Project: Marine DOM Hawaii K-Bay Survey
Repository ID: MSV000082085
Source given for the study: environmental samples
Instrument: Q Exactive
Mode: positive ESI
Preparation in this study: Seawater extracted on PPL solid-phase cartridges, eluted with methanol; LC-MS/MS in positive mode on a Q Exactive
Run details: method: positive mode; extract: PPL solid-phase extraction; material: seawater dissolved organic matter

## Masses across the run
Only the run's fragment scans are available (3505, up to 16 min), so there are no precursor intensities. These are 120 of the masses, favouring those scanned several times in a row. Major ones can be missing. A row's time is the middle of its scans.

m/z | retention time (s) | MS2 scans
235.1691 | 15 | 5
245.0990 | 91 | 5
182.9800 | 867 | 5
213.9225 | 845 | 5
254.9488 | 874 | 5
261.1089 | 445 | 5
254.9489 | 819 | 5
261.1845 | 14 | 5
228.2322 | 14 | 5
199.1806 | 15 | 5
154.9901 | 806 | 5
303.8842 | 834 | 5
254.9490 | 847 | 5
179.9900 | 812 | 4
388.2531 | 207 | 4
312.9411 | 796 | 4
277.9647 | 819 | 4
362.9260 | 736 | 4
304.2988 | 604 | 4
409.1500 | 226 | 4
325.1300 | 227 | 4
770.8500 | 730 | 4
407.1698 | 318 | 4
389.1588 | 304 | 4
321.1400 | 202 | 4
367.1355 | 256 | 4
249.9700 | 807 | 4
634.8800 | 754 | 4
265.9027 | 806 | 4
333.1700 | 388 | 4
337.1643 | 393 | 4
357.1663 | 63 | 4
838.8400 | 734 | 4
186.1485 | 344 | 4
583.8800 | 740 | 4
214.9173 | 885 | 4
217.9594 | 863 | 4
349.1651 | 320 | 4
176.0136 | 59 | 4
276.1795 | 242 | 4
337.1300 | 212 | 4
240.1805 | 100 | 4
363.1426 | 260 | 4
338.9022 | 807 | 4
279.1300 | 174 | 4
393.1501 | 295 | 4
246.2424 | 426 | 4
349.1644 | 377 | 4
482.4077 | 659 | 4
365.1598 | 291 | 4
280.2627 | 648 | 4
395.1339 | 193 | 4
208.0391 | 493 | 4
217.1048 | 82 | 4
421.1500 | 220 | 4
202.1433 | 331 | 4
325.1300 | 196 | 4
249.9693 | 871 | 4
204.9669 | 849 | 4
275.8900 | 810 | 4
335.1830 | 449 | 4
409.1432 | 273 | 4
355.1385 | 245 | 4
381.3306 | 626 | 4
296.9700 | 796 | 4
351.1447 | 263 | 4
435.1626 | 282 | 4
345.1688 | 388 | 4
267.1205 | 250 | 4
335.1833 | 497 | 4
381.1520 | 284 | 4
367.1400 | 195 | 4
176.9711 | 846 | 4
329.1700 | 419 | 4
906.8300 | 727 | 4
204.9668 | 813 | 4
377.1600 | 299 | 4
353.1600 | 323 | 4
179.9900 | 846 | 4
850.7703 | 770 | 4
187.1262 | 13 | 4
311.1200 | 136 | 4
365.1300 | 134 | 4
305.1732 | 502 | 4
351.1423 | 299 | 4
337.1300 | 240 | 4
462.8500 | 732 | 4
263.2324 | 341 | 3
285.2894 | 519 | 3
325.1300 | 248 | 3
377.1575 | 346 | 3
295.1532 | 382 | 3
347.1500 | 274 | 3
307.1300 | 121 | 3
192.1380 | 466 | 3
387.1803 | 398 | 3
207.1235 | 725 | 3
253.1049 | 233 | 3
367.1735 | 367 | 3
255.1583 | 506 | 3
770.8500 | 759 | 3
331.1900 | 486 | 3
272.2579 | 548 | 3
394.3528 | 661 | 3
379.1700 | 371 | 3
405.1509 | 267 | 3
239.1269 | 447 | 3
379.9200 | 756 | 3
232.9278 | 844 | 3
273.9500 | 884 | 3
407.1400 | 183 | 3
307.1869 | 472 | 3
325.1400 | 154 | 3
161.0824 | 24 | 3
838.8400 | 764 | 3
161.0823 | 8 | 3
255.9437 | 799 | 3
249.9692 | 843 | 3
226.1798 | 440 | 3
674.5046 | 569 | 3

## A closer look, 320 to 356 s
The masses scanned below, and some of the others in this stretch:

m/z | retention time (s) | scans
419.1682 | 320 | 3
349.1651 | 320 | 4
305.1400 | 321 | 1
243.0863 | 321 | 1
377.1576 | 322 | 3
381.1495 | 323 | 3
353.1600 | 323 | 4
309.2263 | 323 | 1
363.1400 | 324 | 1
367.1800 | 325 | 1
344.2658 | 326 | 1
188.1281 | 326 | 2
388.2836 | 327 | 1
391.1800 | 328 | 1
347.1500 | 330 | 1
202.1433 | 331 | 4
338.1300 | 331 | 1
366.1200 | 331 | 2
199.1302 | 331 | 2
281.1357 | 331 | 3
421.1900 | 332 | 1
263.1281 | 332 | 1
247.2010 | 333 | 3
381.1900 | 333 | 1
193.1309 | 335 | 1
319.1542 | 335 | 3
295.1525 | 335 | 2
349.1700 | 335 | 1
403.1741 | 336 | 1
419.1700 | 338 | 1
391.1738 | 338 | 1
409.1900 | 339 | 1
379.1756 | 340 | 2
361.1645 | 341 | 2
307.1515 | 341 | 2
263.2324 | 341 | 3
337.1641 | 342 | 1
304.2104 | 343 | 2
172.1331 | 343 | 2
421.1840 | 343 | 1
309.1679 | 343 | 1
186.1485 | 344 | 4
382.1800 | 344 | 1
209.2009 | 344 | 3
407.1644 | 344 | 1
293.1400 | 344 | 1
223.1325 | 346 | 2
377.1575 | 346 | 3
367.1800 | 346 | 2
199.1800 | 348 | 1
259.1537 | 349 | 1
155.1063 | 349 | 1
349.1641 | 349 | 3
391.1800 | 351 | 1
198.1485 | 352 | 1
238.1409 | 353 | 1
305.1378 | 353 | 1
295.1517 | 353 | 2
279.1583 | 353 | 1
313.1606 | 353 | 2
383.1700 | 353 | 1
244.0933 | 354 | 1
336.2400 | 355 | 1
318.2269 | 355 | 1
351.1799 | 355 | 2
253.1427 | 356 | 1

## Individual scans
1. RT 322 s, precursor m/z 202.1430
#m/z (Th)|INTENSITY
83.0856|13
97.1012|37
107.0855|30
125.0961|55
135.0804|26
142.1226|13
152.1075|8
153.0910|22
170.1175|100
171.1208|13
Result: C10H20NO3+; most likely C10H19NO3 as [M+H]+. No structure assigned. Estimated probability 0.98.
Possible structures for C10H19NO3 [M+H]+ (probability): methyl 9-amino-9-oxononanoate, COC(=O)CCCCCCCC(N)=O (0.42); 10-amino-10-oxodecanoic acid, NC(=O)CCCCCCCCC(=O)O (0.03); 8-amino-3,6-dimethyl-8-oxooctanoic acid, CC(CCC(C)CC(=O)O)CC(N)=O (0.03); other (0.52)
Fragment ions: 83.0856 C6H11+; 97.1012 C7H13+; 107.0855 C8H11+; 125.0961 C8H13O+; 135.0804 C9H11O+; 142.1226 C8H16NO+; 152.1075 C9H14NO+; 153.0910 C9H13O2+; 170.1175 C9H16NO2+

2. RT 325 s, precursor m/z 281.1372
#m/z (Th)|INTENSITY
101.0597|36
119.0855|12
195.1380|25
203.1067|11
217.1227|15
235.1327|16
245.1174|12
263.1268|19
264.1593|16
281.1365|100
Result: C15H21O5+; most likely C15H20O5 as [M+H]+. No structure assigned. Estimated probability 0.84.
Fragment ions: 101.0597 C5H9O2+; 119.0855 C9H11+; 195.1380 C12H19O2+; 203.1067 C13H15O2+; 217.1227 C14H17O2+; 235.1327 C14H19O3+; 245.1174 C15H17O3+; 263.1268 C15H19O4+; 281.1365 C15H21O5+ precursor

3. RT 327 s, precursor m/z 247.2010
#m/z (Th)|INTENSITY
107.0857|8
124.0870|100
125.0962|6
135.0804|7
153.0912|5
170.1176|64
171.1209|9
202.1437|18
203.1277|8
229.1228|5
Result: Ion formula probably C12H27N2O3+.

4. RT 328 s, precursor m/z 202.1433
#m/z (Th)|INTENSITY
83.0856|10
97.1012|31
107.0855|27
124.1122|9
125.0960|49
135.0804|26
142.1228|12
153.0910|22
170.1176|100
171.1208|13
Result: C10H20NO3+; most likely C10H19NO3 as [M+H]+. No structure assigned. Estimated probability 0.99.
Possible structures for C10H19NO3 [M+H]+ (probability): methyl 9-amino-9-oxononanoate, COC(=O)CCCCCCCC(N)=O (0.42); 10-amino-10-oxodecanoic acid, NC(=O)CCCCCCCCC(=O)O (0.03); 8-amino-3,6-dimethyl-8-oxooctanoic acid, CC(CCC(C)CC(=O)O)CC(N)=O (0.03); other (0.52)
Fragment ions: 83.0856 C6H11+; 97.1012 C7H13+; 107.0855 C8H11+; 124.1122 C8H14N+; 125.0960 C8H13O+; 135.0804 C9H11O+; 142.1228 C8H16NO+; 153.0910 C9H13O2+; 170.1176 C9H16NO2+

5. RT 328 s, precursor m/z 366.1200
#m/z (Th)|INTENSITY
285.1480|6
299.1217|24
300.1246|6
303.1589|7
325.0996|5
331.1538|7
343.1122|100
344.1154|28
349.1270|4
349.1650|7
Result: Likely metal adduct ion. Estimated probability 0.52.

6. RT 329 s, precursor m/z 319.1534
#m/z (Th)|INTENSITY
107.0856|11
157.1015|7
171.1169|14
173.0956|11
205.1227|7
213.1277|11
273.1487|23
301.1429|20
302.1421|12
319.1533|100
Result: The ion is C18H23O5+. Estimated probability 0.98.
Fragment ions: 107.0856 C8H11+; 157.1015 C12H13+; 171.1169 C13H15+; 173.0956 C12H13O+; 205.1227 C13H17O2+; 213.1277 C15H17O+; 273.1487 C17H21O3+; 301.1429 C18H21O4+; 319.1533 C18H23O5+ precursor

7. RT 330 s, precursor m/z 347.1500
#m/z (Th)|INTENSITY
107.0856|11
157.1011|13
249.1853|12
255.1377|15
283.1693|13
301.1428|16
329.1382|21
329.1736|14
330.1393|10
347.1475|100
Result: The ion is C19H23O6+. A better scan would help confirm this. Estimated probability 0.92.
Fragment ions: 107.0856 C8H11+; 157.1011 C12H13+; 255.1377 C17H19O2+; 301.1428 C18H21O4+; 329.1382 C19H21O5+; 347.1475 C19H23O6+ precursor

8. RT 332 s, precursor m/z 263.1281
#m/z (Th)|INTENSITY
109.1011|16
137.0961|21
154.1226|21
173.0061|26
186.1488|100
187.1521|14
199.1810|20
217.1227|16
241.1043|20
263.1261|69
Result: The ion is C15H19O4+. A better scan would help confirm this. Some main peaks are unassigned, so the spectrum may be mixed.

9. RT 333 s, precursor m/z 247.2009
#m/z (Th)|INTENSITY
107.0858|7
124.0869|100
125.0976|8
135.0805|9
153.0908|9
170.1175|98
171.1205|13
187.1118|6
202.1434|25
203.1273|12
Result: Ion formula probably C12H27N2O3+.

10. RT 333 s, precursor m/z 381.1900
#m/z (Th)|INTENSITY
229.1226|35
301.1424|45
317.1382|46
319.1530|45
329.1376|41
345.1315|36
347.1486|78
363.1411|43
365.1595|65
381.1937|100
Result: C20H29O7+; most likely C20H28O7 as [M+H]+. No structure assigned. Estimated probability 0.83.
Fragment ions: 229.1226 C15H17O2+; 301.1424 C18H21O4+; 317.1382 C18H21O5+; 319.1530 C18H23O5+; 329.1376 C19H21O5+; 347.1486 C19H23O6+; 365.1595 C19H25O7+; 381.1937 C20H29O7+ precursor

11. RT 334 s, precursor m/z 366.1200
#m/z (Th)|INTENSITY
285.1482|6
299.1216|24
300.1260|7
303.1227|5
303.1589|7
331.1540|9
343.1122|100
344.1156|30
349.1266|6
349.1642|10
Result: Likely metal adduct ion. Estimated probability 0.52.

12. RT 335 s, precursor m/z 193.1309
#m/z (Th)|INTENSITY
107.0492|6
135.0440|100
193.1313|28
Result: Ion formula probably C9H18N2NaO+. Another ion of the same compound would help confirm this. Some main peaks are unassigned, so the spectrum may be mixed.

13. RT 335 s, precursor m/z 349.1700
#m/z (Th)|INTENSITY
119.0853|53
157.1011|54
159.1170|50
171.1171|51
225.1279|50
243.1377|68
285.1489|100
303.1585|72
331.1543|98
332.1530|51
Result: Reads as calcium adduct ion (CaC15H32NO3Cl+). Estimated probability 0.51.

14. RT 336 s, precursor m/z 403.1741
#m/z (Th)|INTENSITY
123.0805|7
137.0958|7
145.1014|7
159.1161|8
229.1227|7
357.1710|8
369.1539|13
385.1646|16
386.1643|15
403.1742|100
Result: Appears at about the same time as scan 10, and the two masses fit one molecule, C20H28O7, as [M+H]+ there and [M+Na]+ here. Without that clue: Ion formula probably C22H27O7+. Estimated probability 0.77.
Fragment ions: 123.0805 C8H11O+; 137.0958 C9H13O+; 145.1014 C11H13+; 159.1161 C12H15+; 229.1227 C15H17O2+; 357.1710 C21H25O5+; 385.1646 C22H25O6+; 403.1742 C22H27O7+ precursor

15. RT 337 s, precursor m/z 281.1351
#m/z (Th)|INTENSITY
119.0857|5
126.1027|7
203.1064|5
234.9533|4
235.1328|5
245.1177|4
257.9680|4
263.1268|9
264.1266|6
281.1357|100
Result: C13H22NaO5+; most likely C13H22O5 as [M+Na]+. No structure assigned. Another ion of the same compound would help confirm this. Estimated probability 0.75.
Fragment ions: 119.0857 C9H11+; 203.1064 C13H15O2+; 263.1268 C13H20NaO4+; 281.1357 C13H22NaO5+ precursor

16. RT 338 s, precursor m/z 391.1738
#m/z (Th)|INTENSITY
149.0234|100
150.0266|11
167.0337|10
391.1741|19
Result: The ion is C21H27O7+. A better scan would help confirm this. Estimated probability 0.94.
Possible structures for C21H26O7 [M+H]+ (probability): Salvinorin B, COC(=O)C1CC(O)C(=O)C2C1(C)CCC1C(=O)OC(c3ccoc3)CC12C (0.20); C=C1CC23CC1(O)CCC2C12C=COC(O1)C(C)(C(=O)OC)C2C3C(=O)OC (0.08); CCOC(=O)C1CC(O)CC2C1C1CC3(OC(c4ccoc4)CC23C)C(=O)O1 (0.05); other (0.67)
Fragment ions: 149.0234 C8H5O3+; 167.0337 C8H7O4+; 391.1741 C21H27O7+ precursor

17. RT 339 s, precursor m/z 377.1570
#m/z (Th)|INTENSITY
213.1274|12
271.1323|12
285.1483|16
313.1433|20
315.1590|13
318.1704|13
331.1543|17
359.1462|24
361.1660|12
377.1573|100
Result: C20H25O7+; most likely C20H24O7 as [M+H]+. No structure assigned. A better scan would help confirm this. Estimated probability 0.72.
Fragment ions: 213.1274 C15H17O+; 271.1323 C17H19O3+; 285.1483 C18H21O3+; 313.1433 C19H21O4+; 315.1590 C19H23O4+; 331.1543 C19H23O5+; 377.1573 C20H25O7+ precursor

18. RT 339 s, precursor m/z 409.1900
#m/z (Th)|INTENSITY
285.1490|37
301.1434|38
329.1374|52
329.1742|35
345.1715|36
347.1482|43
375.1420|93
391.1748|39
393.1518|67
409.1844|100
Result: No annotation.

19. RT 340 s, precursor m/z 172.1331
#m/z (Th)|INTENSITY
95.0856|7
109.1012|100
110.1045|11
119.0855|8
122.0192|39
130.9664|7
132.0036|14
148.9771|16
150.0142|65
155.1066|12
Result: C9H18NO2+; most likely C9H14O2 as [M+NH4]+. No structure assigned. Some main peaks are unassigned, so the spectrum may be mixed.

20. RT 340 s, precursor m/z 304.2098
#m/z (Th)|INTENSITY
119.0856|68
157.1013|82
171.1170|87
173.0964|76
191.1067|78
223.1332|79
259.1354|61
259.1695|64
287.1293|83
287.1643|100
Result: The ion is C13H31NNaO5+. Another ion of the same compound would help confirm this. Some main peaks are unassigned, so the spectrum may be mixed.

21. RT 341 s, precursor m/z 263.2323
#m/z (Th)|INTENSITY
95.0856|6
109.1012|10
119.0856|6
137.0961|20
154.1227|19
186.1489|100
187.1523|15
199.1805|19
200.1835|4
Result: Ranked ion formulas (unconfirmed): C13H31N2O3+ 0.13.

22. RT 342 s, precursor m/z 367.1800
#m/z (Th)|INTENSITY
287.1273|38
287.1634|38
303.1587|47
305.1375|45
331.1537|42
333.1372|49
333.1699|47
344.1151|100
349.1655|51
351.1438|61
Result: Likely metal adduct ion. Estimated probability 0.53.

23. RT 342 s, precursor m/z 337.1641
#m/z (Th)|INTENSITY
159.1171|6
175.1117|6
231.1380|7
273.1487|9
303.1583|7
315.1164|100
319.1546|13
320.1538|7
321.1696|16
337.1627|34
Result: C18H25O6+; most likely C18H24O6 as [M+H]+. No structure assigned. Some main peaks are unassigned, so the spectrum may be mixed.

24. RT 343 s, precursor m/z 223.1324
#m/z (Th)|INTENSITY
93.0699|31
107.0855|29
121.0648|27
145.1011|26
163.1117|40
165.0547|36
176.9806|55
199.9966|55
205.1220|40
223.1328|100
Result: C13H19O3+; most likely C13H18O3 as [M+H]+. No structure assigned. Estimated probability 0.77.
Fragment ions: 93.0699 C7H9+; 107.0855 C8H11+; 121.0648 C8H9O+; 145.1011 C11H13+; 163.1117 C11H15O+; 165.0547 C9H9O3+; 205.1220 C13H17O2+; 223.1328 C13H19O3+ precursor

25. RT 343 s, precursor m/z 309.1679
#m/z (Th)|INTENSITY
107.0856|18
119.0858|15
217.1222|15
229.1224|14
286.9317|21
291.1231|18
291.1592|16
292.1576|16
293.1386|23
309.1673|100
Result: Ion formula probably C17H25O5+. A better scan would help confirm this. Estimated probability 0.73.
Fragment ions: 107.0856 C8H11+; 119.0858 C9H11+; 217.1222 C14H17O2+; 229.1224 C15H17O2+; 291.1592 C17H23O4+; 293.1386 C16H21O5+; 309.1673 C17H25O5+ precursor

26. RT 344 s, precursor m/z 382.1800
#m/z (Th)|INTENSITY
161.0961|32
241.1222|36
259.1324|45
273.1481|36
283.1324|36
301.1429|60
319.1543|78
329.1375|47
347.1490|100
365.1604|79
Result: Reads as calcium adduct ion (CaC16H35O5Cl+). Estimated probability 0.56.

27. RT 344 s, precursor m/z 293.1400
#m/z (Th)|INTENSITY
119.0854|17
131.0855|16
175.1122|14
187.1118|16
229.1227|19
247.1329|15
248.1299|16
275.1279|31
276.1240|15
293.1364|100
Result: The ion is C16H21O5+. Estimated probability 1.00.
Fragment ions: 119.0854 C9H11+; 131.0855 C10H11+; 175.1122 C12H15O+; 187.1118 C13H15O+; 229.1227 C15H17O2+; 247.1329 C15H19O3+; 275.1279 C16H19O4+; 293.1364 C16H21O5+ precursor

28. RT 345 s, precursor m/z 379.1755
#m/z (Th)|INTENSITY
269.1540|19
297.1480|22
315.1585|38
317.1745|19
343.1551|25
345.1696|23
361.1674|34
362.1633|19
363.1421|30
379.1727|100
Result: Ion formula probably C20H27O7+. Estimated probability 0.52.
Fragment ions: 269.1540 C18H21O2+; 297.1480 C19H21O3+; 315.1585 C19H23O4+; 317.1745 C19H25O4+; 343.1551 C20H23O5+; 363.1421 C19H23O7+; 379.1727 C20H27O7+ precursor

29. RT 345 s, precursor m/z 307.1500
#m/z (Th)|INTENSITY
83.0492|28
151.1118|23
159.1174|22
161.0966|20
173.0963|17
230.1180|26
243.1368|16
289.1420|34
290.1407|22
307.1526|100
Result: Ion formula probably C15H24NaO5+. A better scan would help confirm this. Estimated probability 0.68.
Fragment ions: 83.0492 C5H7O+; 151.1118 C10H15O+; 159.1174 C12H15+; 161.0966 C11H13O+; 173.0963 C12H13O+; 243.1368 C14H20NaO2+; 289.1420 C15H22NaO4+; 307.1526 C15H24NaO5+ precursor

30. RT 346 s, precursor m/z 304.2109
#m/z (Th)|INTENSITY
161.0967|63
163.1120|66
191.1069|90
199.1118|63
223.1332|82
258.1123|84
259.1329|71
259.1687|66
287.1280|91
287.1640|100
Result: No annotation.

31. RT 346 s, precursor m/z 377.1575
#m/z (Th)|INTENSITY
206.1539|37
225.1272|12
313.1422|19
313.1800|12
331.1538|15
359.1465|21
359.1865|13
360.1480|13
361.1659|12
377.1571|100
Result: Ion formula probably C20H25O7+. Estimated probability 0.69.
Possible structures for C20H24O7 [M+H]+ (probability): Ailanthone, C=C1C(O)C2(O)OCC34C(CC5C(C)=CC(=O)C(O)C5(C)C23)OC(=O)CC14 (0.34); Shinjudilactone, CC1=CC(=O)C(O)C2(C)C1CC1OC(=O)CC3C(C)C4(O)C(=O)OCC13C42 (0.04); other (0.62)
Fragment ions: 225.1272 C16H17O+; 313.1422 C19H21O4+; 331.1538 C19H23O5+; 359.1465 C20H23O6+; 377.1571 C20H25O7+ precursor

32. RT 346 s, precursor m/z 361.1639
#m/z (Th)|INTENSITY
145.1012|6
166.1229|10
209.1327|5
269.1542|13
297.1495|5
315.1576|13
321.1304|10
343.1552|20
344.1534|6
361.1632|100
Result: The ion is C20H25O6+. Estimated probability 0.99.
Fragment ions: 145.1012 C11H13+; 209.1327 C16H17+; 269.1542 C18H21O2+; 297.1495 C19H21O3+; 315.1576 C19H23O4+; 343.1552 C20H23O5+; 361.1632 C20H25O6+ precursor

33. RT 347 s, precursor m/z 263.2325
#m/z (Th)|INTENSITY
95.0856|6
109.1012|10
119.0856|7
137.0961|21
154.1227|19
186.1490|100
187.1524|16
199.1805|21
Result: Ranked ion formulas (unconfirmed): C13H31N2O3+ 0.13.

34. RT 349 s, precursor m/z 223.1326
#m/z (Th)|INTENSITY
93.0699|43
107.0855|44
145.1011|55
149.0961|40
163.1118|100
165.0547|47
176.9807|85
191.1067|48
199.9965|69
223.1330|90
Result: C13H19O3+; most likely C13H18O3 as [M+H]+. No structure assigned. Estimated probability 0.75.
Fragment ions: 93.0699 C7H9+; 107.0855 C8H11+; 145.1011 C11H13+; 149.0961 C10H13O+; 163.1118 C11H15O+; 165.0547 C9H9O3+; 191.1067 C12H15O2+; 223.1330 C13H19O3+ precursor

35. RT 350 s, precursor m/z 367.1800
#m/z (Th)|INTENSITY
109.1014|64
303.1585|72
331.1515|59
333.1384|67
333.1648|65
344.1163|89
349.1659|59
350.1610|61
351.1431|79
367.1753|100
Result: Likely metal adduct ion. Estimated probability 0.53.

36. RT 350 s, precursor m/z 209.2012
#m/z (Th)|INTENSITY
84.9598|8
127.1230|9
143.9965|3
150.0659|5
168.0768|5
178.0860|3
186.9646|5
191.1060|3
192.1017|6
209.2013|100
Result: Ion formula probably C13H25N2+.

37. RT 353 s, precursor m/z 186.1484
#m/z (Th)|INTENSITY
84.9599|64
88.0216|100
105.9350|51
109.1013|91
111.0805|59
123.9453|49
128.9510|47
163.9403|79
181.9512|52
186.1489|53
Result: C10H20NO2+; most likely C10H19NO2 as [M+H]+. No structure assigned. Some main peaks are unassigned, so the spectrum may be mixed.

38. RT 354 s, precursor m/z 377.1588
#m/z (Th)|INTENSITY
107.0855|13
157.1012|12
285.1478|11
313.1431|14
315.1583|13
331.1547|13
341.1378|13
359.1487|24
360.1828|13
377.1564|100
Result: Precursor loses H2O to 359.1487, 2 H2O to 341.1378, CH2O2 to 331.1547, CH2O2 + H2O to 313.1431. Ranked ion formulas (unconfirmed): C20H25O7+ 0.88. The first would be C20H24O7 as [M+H]+. If C20H25O7+: assigned product ions: 359.1487 C20H23O6+, 341.1378 C20H21O5+, 331.1547 C19H23O5+, 315.1583 C19H23O4+, 313.1431 C19H21O4+, 285.1478 C18H21O3+, 157.1012 C12H13+, 107.0855 C8H11+.

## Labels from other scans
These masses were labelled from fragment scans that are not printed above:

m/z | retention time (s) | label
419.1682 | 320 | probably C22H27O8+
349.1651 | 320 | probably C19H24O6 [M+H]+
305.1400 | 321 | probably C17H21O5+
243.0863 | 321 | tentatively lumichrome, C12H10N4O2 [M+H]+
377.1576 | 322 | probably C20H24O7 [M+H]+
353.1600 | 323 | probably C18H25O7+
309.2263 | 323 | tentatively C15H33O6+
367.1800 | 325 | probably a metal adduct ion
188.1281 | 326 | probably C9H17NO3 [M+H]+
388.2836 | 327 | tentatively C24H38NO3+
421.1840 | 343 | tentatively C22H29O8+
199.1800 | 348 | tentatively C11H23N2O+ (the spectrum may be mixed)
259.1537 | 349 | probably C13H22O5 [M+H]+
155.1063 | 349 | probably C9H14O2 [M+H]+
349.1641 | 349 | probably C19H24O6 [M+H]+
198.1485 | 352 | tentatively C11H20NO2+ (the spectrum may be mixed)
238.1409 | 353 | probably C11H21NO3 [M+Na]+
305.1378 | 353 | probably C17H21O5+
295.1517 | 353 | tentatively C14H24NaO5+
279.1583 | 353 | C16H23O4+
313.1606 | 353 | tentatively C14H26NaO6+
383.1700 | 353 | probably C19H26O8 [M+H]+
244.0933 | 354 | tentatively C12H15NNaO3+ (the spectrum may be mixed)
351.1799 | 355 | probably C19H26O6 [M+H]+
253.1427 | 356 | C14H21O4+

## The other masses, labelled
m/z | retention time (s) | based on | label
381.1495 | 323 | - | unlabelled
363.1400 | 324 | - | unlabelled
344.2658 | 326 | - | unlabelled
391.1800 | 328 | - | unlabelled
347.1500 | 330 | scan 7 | probably C19H23O6+
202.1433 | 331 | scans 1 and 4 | probably C10H19NO3 [M+H]+
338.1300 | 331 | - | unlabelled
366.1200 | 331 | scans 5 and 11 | probably a metal adduct ion
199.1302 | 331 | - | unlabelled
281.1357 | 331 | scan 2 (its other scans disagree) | probably C15H20O5 [M+H]+
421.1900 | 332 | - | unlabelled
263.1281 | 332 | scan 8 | probably C15H19O4+ (the spectrum may be mixed)
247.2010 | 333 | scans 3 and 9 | tentatively C12H27N2O3+
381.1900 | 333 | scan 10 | probably C20H28O7 [M+H]+
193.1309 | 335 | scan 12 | tentatively C9H18N2NaO+ (the spectrum may be mixed)
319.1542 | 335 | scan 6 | C18H23O5+
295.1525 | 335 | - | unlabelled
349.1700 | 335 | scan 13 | probably a calcium adduct ion
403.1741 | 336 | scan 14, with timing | tentatively C22H27O7+, though it may just be [M+Na]+ of the molecule that gives 381.1900 (C20H28O7)
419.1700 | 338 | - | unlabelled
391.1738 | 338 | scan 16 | probably C21H27O7+
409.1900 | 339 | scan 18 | unlabelled
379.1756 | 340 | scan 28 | tentatively C20H27O7+
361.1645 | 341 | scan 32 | C20H25O6+
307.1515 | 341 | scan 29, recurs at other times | tentatively C15H24NaO5+ (perhaps background, or a peak's tail)
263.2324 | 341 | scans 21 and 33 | unlabelled
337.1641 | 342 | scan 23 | probably C18H24O6 [M+H]+ (the spectrum may be mixed)
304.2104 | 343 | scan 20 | probably C13H31NNaO5+ (the spectrum may be mixed)
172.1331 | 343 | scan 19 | probably C9H14O2 [M+NH4]+ (the spectrum may be mixed)
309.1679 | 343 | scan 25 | tentatively C17H25O5+
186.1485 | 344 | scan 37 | probably C10H19NO2 [M+H]+ (the spectrum may be mixed)
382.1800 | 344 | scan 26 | probably a calcium adduct ion
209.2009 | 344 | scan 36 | tentatively C13H25N2+
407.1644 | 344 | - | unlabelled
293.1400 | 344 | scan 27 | C16H21O5+
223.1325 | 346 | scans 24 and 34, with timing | probably [M+H-2H2O]+ of the molecule that gives 259.1537 (C13H22O5)
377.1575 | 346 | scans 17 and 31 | probably C20H24O7 [M+H]+
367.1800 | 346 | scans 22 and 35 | probably a metal adduct ion
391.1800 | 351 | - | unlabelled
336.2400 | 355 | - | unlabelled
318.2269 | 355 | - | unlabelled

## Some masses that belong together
- At 349 s, 2 masses probably come from one molecule, C13H22O5: 259.1537 [M+H]+ and 223.1325 [M+H-2H2O]+.